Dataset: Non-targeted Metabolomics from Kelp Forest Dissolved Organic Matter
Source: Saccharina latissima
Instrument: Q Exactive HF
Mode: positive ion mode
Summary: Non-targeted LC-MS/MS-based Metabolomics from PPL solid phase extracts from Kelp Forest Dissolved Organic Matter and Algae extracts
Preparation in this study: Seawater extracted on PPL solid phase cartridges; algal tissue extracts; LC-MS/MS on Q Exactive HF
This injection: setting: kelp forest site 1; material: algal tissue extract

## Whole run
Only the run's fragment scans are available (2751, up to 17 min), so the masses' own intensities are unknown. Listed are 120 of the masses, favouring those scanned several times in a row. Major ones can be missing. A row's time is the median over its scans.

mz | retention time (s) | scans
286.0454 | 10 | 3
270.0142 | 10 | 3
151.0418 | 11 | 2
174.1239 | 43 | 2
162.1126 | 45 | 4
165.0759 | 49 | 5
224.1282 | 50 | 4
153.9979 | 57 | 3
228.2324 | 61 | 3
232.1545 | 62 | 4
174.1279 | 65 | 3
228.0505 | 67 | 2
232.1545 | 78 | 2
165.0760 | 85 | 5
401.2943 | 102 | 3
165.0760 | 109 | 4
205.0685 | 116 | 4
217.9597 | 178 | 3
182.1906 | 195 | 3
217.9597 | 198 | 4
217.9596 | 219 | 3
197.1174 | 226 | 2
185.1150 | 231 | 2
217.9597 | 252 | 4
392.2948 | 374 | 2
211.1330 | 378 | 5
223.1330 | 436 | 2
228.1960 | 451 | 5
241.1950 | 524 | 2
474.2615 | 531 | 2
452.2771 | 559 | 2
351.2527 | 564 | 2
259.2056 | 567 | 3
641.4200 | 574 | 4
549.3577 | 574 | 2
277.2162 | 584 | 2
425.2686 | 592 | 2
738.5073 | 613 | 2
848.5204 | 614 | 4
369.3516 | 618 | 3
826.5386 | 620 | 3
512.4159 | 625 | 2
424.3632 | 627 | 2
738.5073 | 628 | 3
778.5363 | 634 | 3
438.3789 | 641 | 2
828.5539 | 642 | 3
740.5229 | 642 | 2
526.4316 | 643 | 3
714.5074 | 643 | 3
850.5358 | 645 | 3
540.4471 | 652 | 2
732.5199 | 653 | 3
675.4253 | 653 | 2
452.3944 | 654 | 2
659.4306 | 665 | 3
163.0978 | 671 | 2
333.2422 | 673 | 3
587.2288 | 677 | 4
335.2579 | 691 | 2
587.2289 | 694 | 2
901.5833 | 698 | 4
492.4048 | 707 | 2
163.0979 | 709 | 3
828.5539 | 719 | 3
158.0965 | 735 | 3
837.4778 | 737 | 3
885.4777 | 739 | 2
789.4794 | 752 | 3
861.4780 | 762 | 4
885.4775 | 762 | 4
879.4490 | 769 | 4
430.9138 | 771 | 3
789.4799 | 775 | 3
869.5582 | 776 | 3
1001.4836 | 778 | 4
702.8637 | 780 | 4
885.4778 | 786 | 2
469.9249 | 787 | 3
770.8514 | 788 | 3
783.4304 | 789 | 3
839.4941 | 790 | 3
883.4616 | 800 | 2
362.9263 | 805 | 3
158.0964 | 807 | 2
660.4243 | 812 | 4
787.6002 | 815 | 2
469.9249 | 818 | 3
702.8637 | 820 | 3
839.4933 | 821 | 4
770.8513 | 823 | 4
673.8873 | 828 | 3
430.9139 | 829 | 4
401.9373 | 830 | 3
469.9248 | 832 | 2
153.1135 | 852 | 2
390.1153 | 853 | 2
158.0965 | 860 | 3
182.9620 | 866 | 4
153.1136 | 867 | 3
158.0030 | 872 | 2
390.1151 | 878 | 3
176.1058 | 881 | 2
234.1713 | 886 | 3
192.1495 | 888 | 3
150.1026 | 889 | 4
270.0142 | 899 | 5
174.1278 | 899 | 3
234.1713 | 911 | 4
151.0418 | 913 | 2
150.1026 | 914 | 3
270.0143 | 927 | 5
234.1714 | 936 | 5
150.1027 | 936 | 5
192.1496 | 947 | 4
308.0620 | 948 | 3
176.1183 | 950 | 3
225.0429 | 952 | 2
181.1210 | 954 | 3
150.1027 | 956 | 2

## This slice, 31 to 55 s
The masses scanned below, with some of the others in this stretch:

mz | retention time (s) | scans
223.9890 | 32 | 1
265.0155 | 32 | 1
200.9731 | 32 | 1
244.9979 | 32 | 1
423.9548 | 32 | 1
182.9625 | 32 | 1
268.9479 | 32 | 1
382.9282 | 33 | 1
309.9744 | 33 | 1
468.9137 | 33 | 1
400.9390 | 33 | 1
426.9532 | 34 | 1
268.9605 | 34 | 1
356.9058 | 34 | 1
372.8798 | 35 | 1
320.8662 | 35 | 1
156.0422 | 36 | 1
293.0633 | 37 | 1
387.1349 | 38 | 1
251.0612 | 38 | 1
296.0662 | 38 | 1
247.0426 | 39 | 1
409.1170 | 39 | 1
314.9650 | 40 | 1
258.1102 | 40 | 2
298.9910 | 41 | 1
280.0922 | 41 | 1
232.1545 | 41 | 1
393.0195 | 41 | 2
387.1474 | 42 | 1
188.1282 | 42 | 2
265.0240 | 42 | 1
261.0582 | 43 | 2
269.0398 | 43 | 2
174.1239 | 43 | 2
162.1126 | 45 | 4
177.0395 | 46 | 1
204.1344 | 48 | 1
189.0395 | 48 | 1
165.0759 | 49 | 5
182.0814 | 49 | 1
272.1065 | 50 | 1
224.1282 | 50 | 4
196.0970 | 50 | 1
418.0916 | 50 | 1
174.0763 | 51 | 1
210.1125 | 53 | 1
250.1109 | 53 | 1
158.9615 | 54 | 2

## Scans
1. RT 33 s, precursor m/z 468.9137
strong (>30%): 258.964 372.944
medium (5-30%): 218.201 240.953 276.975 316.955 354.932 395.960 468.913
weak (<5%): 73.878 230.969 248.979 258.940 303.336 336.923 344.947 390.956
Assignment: Likely inorganic or metal-containing ion.

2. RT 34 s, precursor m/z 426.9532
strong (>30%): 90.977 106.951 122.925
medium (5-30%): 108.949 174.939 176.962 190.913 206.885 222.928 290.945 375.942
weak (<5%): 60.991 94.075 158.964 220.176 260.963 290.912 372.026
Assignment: Likely inorganic or metal-containing ion.

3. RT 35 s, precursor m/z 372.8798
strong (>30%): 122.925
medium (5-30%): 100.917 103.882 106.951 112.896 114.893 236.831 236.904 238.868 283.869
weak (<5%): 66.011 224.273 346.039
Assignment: Likely inorganic or metal-containing ion.

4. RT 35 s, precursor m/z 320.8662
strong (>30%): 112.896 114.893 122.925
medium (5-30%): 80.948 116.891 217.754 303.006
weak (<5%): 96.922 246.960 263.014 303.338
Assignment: Likely inorganic or metal-containing ion.

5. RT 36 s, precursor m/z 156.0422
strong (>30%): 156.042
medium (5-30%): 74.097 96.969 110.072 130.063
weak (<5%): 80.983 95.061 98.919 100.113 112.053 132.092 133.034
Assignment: Precursor loses CO2 to 112.053, C3H9N to 96.969.

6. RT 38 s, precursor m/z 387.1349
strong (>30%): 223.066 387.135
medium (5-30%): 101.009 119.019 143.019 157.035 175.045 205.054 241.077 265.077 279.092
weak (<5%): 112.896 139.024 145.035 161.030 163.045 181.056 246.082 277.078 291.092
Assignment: Precursor loses C6H10O4 to 241.077. Ranked ion formulas (unconfirmed): C18H24N2NaO4S+ 0.13.

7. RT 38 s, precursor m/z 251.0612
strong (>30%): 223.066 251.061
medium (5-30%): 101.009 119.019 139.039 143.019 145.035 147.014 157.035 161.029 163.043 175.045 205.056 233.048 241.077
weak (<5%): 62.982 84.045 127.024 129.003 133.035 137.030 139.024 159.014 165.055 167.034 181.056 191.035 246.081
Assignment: Precursor loses CO to 223.066, CH2O2 to 205.056, C5H8O4 to 119.019.

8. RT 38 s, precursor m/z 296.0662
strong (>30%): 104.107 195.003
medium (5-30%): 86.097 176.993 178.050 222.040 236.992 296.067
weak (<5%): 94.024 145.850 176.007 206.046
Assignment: The ion is C8H20KNO6P+. This ion alone may not settle the call.

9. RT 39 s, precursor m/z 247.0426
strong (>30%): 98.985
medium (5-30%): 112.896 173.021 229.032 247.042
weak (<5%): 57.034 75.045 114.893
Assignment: Ranked ion formulas (unconfirmed): C7H12NaO8+ 0.87. If right, neutral C7H12O8, [M+Na]+.

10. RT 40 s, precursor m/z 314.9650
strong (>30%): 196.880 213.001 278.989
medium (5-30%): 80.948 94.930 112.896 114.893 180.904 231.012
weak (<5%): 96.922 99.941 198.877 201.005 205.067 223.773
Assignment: Likely inorganic or metal-containing ion.

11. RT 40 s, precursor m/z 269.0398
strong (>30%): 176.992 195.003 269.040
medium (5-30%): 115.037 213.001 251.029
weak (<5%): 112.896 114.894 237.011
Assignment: Tentatively glycero-3-phospho-(1'-glycerol), O=P(O)(OCC(O)CO)OCC(O)CO (C6H15O8P, [M+Na]+).
Annotated peaks: 269.040 precursor; 195.003 C3H9NaO6P+ (loss of C3H6O2); 176.992 C3H7NaO5P+ (loss of C3H8O3); 115.037 C3H8NaO3+ (loss of C3H7O5P)
Candidates for C6H15O8P [M+Na]+, with the chance of each: glycero-3-phospho-(1'-glycerol), O=P(O)(OCC(O)CO)OCC(O)CO 0.51; bis(1,3-dihydroxypropan-2-yl) hydrogen phosphate, O=P(O)(OC(CO)CO)OC(CO)CO 0.07; O=P(O)(OCC(O)CO)OC(CO)CO 0.04; not listed 0.38

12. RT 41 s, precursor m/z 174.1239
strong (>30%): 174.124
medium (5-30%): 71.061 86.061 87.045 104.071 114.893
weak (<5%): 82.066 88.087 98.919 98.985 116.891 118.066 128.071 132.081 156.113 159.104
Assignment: Likely formula C7H15N3O2 ([M+H]+, ion C7H16N3O2+).
Annotated peaks: 174.124 precursor; 128.071 C6H10NO2+ (loss of CH6N2); 104.071 C4H10NO2+ (loss of C3H6N2); 88.087 C3H10N3+ (loss of C4H6O2); 87.045 C4H7O2+ (loss of C3H9N3); 86.061 C4H8NO+ (loss of C3H8N2O); 82.066 C5H8N+ (loss of C2H8N2O2); 71.061 C3H7N2+ (loss of C4H9NO2)
Candidates for C7H15N3O2 [M+H]+, with the chance of each: 4-[[amino(dimethylamino)methylidene]amino]butanoic acid, CN(C)C(N)=NCCCC(=O)O 0.13; not listed 0.87

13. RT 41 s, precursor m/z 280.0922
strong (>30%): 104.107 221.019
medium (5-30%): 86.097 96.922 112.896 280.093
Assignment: C8H20NO6P, seen as [M+Na]+; assigned to Glycero-3-phosphocholine, C[N+](C)(C)CCOP(=O)([O-])OCC(O)CO. Class: Glycerophospholipids.
Annotated peaks: 280.093 precursor; 221.019 C5H11NaO6P+ (piece *CCOP(=O)([O-])OCC(O)CO); 104.107 C5H14NO+ choline; 86.097 C5H12N+ (loss of C3H8NaO6P)
Candidates for C8H20NO6P [M+Na]+, with the chance of each: Glycero-3-phosphocholine, C[N+](C)(C)CCOP(=O)([O-])OCC(O)CO 0.98; not listed 0.02

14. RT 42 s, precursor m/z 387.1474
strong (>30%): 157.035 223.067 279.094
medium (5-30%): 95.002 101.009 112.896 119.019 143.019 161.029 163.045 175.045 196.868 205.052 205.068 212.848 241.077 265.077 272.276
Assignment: Ion formula probably C12H28NaO12+. This ion alone may not settle the call.

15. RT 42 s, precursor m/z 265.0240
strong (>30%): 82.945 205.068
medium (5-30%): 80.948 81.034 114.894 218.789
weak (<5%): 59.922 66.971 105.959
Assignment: Likely inorganic or metal-containing ion.

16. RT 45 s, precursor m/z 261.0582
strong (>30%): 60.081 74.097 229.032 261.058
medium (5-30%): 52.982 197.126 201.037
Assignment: The ion is C8H14NaO8+. This scan alone may not settle the call.

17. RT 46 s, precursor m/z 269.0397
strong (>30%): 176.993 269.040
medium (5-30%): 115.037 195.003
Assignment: Tentatively glycero-3-phospho-(1'-glycerol), O=P(O)(OCC(O)CO)OCC(O)CO (C6H15O8P, [M+Na]+).
Annotated peaks: 269.040 precursor; 195.003 C3H9NaO6P+ (loss of C3H6O2); 176.993 C3H7NaO5P+ (loss of C3H8O3); 115.037 C3H8NaO3+ (loss of C3H7O5P)
Candidates for C6H15O8P [M+Na]+, with the chance of each: glycero-3-phospho-(1'-glycerol), O=P(O)(OCC(O)CO)OCC(O)CO 0.51; bis(1,3-dihydroxypropan-2-yl) hydrogen phosphate, O=P(O)(OC(CO)CO)OC(CO)CO 0.07; O=P(O)(OCC(O)CO)OC(CO)CO 0.04; not listed 0.38

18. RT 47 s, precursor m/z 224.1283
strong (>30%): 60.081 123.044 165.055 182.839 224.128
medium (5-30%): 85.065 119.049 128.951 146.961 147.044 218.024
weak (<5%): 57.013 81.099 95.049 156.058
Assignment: [M]+ of C12H18NO3, probably tyrosine betaine, C[N+](C)(C)C(Cc1ccc(O)cc1)C(=O)O. Class: Carboxylic acids and derivatives.
Annotated peaks: 224.128 precursor; 165.055 C9H9O3+ (piece *C(Cc1ccc(O)cc1)C(=O)O); 147.044 C9H7O2+; 123.044 C7H7O2+ (loss of C5H11NO); 119.049 C8H7O+ (loss of C4H11NO2); 95.049 C6H7O+ (piece *c1ccc(O)cc1); 85.065 C5H9O+ (loss of C7H9NO2); 60.081 C3H10N+ protonated trimethylamine
Candidates for C12H18NO3 [M]+, with the chance of each: tyrosine betaine, C[N+](C)(C)C(Cc1ccc(O)cc1)C(=O)O 0.73; not listed 0.27

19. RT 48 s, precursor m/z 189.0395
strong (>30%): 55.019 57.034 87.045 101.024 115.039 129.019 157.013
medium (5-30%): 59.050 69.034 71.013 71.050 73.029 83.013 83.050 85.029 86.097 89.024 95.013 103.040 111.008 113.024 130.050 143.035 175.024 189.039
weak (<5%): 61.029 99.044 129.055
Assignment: C7H9O6+ fits the precursor's mass; [M+H]+ of C7H8O6. Structure not assigned.
Annotated peaks: 189.039 precursor; 175.024 C6H7O6+ (loss of CH2); 157.013 C6H5O5+ (loss of CH4O); 143.035 C6H7O4+ (loss of CH2O2); 129.019 C5H5O4+ (loss of C2H4O2); 115.039 C5H7O3+ (loss of C2H2O3); 113.024 C5H5O3+ (loss of C2H4O3); 111.008 C5H3O3+ (loss of C2H6O3); 103.040 C4H7O3+ (loss of C3H2O3); 101.024 C4H5O3+ (loss of C3H4O3); 99.044 C5H7O2+ (loss of C2H2O4); 95.013 C5H3O2+ (loss of C2H6O4); 89.024 C3H5O3+ (loss of C4H4O3); 87.045 C4H7O2+ (loss of C3H2O4); 85.029 C4H5O2+ (loss of C3H4O4); 83.050 C5H7O+ (loss of C2H2O5); 83.013 C4H3O2+ (loss of C3H6O4); 73.029 C3H5O2+ (loss of C4H4O4); 71.050 C4H7O+ (loss of C3H2O5); 71.013 C3H3O2+ (loss of C4H6O4); 69.034 C4H5O+ (loss of C3H4O5); 59.050 C3H7O+ (loss of C4H2O5); 57.034 C3H5O+ (loss of C4H4O5); 55.019 C3H3O+ (loss of C4H6O5)

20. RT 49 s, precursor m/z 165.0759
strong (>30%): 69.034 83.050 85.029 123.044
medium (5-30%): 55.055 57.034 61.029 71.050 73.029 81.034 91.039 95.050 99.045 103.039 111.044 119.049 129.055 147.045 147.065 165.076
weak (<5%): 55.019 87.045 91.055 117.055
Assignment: The ion is C6H13O5+. Class: Organooxygen compounds.
Annotated peaks: 165.076 precursor; 147.065 C6H11O4+ (loss of H2O); 129.055 C6H9O3+ (loss of 2 H2O); 111.044 C6H7O2+ (loss of 3 H2O); 103.039 C4H7O3+ (loss of C2H6O2); 99.045 C5H7O2+; 91.039 C3H7O3+ (loss of C3H6O2); 85.029 C4H5O2+; 83.050 C5H7O+; 81.034 C5H5O+; 73.029 C3H5O2+ (loss of C3H8O3); 71.050 C4H7O+ (loss of C2H6O4); 69.034 C4H5O+; 61.029 C2H5O2+ (loss of C4H8O3); 57.034 C3H5O+ (loss of C3H8O4); 55.055 C4H7+ (loss of C2H6O5)

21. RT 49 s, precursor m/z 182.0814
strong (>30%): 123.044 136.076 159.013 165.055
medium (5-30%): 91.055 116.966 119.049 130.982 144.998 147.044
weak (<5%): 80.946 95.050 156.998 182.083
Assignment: Tyrosine, C9H11NO3, [M+H]+, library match (level 2). SMILES NC(Cc1ccc(O)cc1)C(=O)O. Belongs to Organic acids and derivatives / Carboxylic acids and derivatives.
Annotated peaks: 182.083 precursor; 165.055 C9H9O3+ (loss of NH3); 147.044 C9H7O2+ (loss of H2O + NH3); 136.076 C8H10NO+ (loss of CH2O2); 123.044 C7H7O2+ (loss of C2H5NO); 119.049 C8H7O+ (loss of CH5NO2); 95.050 C6H7O+ (loss of C3H5NO2); 91.055 C7H7+ (loss of C2H5NO3)

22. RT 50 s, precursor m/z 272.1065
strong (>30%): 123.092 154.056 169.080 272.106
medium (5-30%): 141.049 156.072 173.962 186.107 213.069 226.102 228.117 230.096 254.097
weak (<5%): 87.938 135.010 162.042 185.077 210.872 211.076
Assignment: Likely formula C11H17N3O3S ([M+H]+, ion C11H18N3O3S+). Class: Carboxylic acids and derivatives.
Annotated peaks: 272.106 precursor; 254.097 C11H16N3O2S+ (loss of H2O); 230.096 C9H16N3O2S+ (loss of C2H2O); 228.117 C10H18N3OS+ (loss of CO2); 226.102 C10H16N3OS+ (loss of CH2O2); 213.069 C9H13N2O2S+ (loss of C2H5NO); 186.107 C8H16N3S+ (loss of C3H2O3); 169.080 C8H13N2S+ (loss of C3H5NO3); 154.056 C7H10N2S+•; 141.049 C6H9N2S+ (loss of C5H9NO3); 123.092 C7H11N2+ (loss of C4H7NO3S)
Candidates for C11H17N3O3S [M+H]+, with the chance of each: CSc1c(CC(NC(C)=O)C(=O)[O-])[n+](C)cn1C (in silico) 0.17; not listed 0.83

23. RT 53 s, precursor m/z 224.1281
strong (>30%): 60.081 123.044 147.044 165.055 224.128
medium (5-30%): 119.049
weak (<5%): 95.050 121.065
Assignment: The ion is C12H18NO3+. Class: Carboxylic acids and derivatives.
Annotated peaks: 224.128 precursor; 165.055 C9H9O3+ (loss of C3H9N); 147.044 C9H7O2+; 123.044 C7H7O2+ (loss of C5H11NO); 119.049 C8H7O+ (loss of C4H11NO2); 95.050 C6H7O+ (loss of C6H11NO2); 60.081 C3H10N+ (loss of C9H8O3)

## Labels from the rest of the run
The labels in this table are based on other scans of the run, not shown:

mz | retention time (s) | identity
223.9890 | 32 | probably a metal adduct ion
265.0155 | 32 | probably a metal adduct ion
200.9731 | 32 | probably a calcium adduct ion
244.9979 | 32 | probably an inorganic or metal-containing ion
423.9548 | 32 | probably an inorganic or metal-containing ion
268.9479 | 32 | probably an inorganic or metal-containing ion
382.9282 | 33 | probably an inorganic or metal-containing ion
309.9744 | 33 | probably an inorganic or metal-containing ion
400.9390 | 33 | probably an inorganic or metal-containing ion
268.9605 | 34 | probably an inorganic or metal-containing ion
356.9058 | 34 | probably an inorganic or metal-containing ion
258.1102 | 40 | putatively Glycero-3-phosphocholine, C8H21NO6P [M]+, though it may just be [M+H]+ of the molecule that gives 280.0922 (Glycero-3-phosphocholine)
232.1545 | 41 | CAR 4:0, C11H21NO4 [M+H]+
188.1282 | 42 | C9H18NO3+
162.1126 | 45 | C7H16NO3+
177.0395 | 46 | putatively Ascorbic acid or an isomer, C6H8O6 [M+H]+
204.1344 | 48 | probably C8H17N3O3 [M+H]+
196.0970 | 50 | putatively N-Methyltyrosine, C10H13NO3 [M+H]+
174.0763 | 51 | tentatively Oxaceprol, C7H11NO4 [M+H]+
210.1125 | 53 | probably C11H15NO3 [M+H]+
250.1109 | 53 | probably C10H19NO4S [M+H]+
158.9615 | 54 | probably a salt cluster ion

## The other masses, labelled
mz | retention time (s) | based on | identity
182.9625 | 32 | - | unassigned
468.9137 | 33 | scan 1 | probably an inorganic or metal-containing ion
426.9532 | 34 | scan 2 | probably an inorganic or metal-containing ion
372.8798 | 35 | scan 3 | probably an inorganic or metal-containing ion
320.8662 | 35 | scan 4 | probably an inorganic or metal-containing ion
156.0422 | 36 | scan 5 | unassigned
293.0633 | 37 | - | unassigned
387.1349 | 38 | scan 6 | unassigned
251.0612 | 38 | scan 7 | unassigned
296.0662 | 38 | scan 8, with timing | probably [M+K]+ of the molecule that gives 280.0922 (Glycero-3-phosphocholine)
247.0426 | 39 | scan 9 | unassigned
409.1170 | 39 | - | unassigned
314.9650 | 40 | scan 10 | probably an inorganic or metal-containing ion
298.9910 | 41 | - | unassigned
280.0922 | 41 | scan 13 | Glycero-3-phosphocholine, C8H20NO6P [M+Na]+
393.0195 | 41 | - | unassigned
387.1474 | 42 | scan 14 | tentatively C12H28NaO12+
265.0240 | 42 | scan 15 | probably an inorganic or metal-containing ion
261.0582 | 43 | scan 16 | probably C8H14NaO8+
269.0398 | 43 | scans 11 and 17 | tentatively glycero-3-phospho-(1'-glycerol), C6H15O8P [M+Na]+
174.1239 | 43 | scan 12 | probably C7H15N3O2 [M+H]+
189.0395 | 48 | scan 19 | probably C7H8O6 [M+H]+
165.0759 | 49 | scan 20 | C6H13O5+
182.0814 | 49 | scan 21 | putatively Tyrosine, C9H11NO3 [M+H]+
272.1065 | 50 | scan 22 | probably C11H17N3O3S [M+H]+
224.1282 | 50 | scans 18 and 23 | likely tyrosine betaine, C12H18NO3 [M]+
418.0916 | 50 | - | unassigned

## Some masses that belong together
- At 41 s, 2 masses probably come from one molecule, Glycero-3-phosphocholine (C8H20NO6P): 280.0922 [M+Na]+ and 296.0662 [M+K]+.